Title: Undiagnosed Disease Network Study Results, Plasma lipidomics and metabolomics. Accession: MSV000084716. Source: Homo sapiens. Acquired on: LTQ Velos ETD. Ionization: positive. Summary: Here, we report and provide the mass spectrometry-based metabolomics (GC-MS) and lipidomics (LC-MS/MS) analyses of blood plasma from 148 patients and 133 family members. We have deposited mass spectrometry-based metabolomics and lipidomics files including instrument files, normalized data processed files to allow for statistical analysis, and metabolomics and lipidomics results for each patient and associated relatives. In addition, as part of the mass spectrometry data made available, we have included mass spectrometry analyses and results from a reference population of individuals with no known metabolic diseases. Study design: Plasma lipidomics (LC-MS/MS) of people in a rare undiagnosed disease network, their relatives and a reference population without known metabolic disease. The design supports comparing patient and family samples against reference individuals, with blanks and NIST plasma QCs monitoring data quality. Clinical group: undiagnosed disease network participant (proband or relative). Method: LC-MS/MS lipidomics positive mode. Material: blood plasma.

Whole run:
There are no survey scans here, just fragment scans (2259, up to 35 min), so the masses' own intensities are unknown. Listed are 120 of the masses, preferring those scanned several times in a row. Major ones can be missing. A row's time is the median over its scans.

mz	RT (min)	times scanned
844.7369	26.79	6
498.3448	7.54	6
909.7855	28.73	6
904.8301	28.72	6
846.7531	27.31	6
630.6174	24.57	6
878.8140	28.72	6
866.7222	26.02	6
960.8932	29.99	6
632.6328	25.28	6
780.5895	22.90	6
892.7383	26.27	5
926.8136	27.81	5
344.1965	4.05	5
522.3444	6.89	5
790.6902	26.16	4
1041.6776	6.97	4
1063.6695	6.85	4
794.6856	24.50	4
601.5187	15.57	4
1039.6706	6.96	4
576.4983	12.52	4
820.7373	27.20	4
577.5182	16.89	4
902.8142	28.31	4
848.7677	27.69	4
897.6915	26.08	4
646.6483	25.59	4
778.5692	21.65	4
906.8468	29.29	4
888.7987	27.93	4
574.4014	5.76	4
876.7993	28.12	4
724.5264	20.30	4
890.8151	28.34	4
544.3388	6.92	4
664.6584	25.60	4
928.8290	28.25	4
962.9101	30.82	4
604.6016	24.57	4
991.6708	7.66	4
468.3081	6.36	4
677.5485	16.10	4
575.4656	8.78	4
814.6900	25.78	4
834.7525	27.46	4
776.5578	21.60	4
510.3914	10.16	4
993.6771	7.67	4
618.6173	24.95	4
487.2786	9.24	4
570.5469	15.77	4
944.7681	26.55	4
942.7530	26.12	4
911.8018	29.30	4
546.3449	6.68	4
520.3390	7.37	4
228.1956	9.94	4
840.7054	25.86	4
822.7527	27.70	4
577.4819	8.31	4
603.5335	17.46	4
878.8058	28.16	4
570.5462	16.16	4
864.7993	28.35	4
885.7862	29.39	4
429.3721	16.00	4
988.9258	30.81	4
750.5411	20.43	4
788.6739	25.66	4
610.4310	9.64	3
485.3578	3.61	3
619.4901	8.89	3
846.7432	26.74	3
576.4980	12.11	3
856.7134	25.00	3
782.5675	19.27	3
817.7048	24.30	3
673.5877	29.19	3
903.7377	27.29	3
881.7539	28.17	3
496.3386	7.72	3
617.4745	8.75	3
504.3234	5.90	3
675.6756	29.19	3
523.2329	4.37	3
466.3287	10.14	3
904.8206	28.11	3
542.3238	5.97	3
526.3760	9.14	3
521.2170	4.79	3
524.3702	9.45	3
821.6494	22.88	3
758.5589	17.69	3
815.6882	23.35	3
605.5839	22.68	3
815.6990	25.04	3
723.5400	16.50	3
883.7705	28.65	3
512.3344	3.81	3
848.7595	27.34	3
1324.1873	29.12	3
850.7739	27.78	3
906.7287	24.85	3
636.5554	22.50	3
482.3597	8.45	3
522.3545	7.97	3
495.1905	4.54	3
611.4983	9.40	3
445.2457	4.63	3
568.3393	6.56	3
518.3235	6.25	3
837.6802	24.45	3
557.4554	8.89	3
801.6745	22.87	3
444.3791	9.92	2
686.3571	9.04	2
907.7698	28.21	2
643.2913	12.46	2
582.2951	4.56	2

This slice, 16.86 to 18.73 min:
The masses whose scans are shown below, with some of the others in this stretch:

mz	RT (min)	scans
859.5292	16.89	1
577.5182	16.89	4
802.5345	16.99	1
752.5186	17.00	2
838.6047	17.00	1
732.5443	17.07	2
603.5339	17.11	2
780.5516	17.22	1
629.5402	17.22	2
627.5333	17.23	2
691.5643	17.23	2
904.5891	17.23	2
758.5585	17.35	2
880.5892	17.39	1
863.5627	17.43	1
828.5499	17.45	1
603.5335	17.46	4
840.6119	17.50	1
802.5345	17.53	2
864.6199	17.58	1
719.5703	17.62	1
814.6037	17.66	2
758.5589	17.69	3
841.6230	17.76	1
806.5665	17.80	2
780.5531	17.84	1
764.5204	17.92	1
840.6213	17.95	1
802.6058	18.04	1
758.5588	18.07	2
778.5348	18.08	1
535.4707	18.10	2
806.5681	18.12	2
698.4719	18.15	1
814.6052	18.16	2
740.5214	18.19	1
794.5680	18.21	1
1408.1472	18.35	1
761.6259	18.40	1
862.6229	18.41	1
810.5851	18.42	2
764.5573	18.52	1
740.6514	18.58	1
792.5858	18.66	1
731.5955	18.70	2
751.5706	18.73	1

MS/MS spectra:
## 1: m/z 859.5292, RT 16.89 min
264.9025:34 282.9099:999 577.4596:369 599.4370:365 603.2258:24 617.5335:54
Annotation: C43H81NaO13P+; most likely C43H81O13P as [M+Na]+. No structure assigned. Likely class: Glycerophospholipids. A better scan would help confirm this.

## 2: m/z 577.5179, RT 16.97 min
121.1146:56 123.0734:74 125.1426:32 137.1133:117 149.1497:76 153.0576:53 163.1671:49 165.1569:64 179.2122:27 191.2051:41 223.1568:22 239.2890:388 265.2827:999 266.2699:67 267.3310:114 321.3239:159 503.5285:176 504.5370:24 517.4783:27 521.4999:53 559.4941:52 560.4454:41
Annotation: Ion formula C37H69O4+; adduct and structure open. A better scan would help confirm this.

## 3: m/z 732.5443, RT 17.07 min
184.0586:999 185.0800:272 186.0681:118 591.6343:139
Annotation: Ion formula probably C40H77NO8P+. What was isolated is the M+2 isotope of that ion.

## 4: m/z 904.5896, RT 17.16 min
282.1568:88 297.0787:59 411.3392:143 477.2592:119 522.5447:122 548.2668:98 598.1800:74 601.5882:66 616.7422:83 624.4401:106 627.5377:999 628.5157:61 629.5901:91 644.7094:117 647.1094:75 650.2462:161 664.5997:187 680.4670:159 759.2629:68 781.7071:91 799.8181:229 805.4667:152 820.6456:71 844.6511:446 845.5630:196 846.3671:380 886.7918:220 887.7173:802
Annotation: Ion formula probably C47H87NO13P+. Some main peaks are unassigned, so the spectrum may be mixed.

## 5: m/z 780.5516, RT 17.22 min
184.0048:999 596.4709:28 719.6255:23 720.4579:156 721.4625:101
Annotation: Ion formula C44H79NO8P+; adduct and structure open. A better scan would help confirm this. Some main peaks are unassigned, so the spectrum may be mixed.

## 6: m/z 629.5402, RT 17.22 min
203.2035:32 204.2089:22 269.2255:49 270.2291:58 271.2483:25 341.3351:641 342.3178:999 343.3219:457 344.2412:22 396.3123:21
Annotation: Ion formula probably C41H71O4+. What was isolated is the M+2 isotope of that ion.

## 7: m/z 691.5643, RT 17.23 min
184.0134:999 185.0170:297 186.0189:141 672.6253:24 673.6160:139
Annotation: Reads as inorganic or metal-containing ion. A better scan would help confirm this.

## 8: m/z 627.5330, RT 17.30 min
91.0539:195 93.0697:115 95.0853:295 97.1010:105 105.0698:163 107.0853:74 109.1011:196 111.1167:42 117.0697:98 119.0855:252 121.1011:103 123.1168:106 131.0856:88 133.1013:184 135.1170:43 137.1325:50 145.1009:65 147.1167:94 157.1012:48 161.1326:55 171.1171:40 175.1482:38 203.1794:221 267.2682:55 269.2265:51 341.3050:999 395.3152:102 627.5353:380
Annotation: Ion formula probably C41H71O4+.

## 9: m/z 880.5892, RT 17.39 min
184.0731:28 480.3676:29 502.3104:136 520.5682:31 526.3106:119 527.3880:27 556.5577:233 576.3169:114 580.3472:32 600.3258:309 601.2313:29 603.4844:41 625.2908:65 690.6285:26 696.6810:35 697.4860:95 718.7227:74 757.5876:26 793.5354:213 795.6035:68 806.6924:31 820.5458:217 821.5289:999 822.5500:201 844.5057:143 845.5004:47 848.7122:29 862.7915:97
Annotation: Ion formula probably C45H87NO13P+. A better scan would help confirm this.

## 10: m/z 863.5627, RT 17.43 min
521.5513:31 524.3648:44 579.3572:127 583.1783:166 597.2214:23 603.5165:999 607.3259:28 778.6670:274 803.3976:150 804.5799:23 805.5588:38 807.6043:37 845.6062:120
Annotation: Ion formula probably C45H84O13P+. A better scan would help confirm this.

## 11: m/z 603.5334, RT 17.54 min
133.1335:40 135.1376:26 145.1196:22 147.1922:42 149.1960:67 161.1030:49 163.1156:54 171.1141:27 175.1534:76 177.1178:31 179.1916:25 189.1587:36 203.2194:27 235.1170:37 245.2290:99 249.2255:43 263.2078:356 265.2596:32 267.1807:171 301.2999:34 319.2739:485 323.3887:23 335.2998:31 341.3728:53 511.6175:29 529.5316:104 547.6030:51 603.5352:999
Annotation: Ion formula probably C39H71O4+.

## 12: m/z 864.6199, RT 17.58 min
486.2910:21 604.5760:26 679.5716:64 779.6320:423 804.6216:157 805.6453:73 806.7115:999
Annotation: Ion formula probably C46H90NO11S+. A better scan would help confirm this. Some main peaks are unassigned, so the spectrum may be mixed.

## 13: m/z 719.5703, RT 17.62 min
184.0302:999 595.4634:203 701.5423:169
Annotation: Probably SM 34:1;O3, C39H79N2O7P, as [M+H]+. A better scan would help confirm this.

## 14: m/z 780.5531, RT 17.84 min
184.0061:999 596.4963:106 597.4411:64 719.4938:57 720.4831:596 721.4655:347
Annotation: Ion formula probably C44H79NO8P+. A better scan would help confirm this.

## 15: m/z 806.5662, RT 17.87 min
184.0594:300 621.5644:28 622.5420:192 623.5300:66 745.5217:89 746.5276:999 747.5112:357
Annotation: Ion formula probably C46H81NO8P+. A better scan would help confirm this.

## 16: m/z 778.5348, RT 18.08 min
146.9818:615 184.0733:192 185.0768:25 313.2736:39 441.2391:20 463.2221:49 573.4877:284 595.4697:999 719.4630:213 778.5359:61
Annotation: Mass differences fit C3H9N to 719.4630. Ion formula probably C42H78NNaO8P+. Likely class: Glycerophospholipids.

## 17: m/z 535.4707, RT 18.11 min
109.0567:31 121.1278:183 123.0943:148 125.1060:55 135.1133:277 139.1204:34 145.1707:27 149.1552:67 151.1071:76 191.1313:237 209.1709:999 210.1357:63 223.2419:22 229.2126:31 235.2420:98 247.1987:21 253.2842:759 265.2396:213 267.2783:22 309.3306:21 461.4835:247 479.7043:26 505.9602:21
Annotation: Ion formula C34H63O4+; adduct and structure open. A better scan would help confirm this. Some main peaks are unassigned, so the spectrum may be mixed.

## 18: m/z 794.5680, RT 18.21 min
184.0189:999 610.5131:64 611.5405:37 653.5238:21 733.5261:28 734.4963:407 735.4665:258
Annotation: Ion formula probably C45H81NO8P+. A better scan would help confirm this. Some main peaks are unassigned, so the spectrum may be mixed.

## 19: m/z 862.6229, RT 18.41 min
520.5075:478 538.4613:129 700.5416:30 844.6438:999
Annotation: Ion formula probably C46H88NO13+. Some main peaks are unassigned, so the spectrum may be mixed.

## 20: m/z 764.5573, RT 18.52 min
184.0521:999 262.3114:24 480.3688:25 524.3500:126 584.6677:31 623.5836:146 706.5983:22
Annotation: Tentatively the lipid PC 36:4 (C44H80NO8P, [M+H-H2O]+). A better scan would help confirm this.

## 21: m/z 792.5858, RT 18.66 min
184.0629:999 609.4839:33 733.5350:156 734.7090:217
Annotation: Ion formula probably C46H83NO7P+. A better scan would help confirm this. Some main peaks are unassigned, so the spectrum may be mixed.

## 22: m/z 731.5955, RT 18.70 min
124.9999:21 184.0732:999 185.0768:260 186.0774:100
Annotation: Tentatively the lipid SM 36:2;O2 (C41H81N2O6P, [M+H]+). What was isolated is the M+2 isotope of that ion.

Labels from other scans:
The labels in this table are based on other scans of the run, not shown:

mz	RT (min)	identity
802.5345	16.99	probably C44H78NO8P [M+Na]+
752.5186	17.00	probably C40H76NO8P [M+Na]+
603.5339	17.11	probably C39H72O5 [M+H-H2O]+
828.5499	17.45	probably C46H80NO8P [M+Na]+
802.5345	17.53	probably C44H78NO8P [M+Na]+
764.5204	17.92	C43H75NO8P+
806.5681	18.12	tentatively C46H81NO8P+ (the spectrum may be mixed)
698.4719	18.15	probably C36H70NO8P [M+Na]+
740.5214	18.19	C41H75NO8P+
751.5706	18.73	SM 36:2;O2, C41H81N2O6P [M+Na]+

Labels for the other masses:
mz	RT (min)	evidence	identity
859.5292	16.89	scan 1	probably C43H81O13P [M+Na]+
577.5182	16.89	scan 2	probably C37H69O4+
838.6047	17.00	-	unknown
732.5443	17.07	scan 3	perhaps an isotope peak of C40H77NO8P+
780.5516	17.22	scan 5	probably C44H79NO8P+ (the spectrum may be mixed)
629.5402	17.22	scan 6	perhaps an isotope peak of C41H71O4+
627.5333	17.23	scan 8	tentatively C41H71O4+
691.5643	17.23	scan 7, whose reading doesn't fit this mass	unknown
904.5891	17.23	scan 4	tentatively C47H87NO13P+ (the spectrum may be mixed)
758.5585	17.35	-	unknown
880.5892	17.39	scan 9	tentatively C45H87NO13P+
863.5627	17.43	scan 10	tentatively C45H84O13P+
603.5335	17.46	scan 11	tentatively C39H71O4+
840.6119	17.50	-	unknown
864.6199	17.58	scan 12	tentatively C46H90NO11S+ (the spectrum may be mixed)
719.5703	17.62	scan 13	likely SM 34:1;O3, C39H79N2O7P [M+H]+
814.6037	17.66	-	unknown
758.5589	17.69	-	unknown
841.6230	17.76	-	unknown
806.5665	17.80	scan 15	tentatively C46H81NO8P+
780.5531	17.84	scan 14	tentatively C44H79NO8P+
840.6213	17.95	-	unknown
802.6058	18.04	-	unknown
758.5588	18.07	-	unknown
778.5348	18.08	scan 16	tentatively C42H78NNaO8P+
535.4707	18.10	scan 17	probably C34H63O4+ (the spectrum may be mixed)
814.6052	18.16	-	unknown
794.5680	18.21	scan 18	tentatively C45H81NO8P+ (the spectrum may be mixed)
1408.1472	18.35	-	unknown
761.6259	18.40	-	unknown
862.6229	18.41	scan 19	tentatively C46H88NO13+ (the spectrum may be mixed)
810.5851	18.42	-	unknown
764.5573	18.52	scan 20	tentatively PC 36:4, C44H80NO8P [M+H-H2O]+
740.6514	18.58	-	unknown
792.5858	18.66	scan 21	tentatively C46H83NO7P+ (the spectrum may be mixed)
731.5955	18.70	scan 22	perhaps an isotope peak of C41H82N2O6P+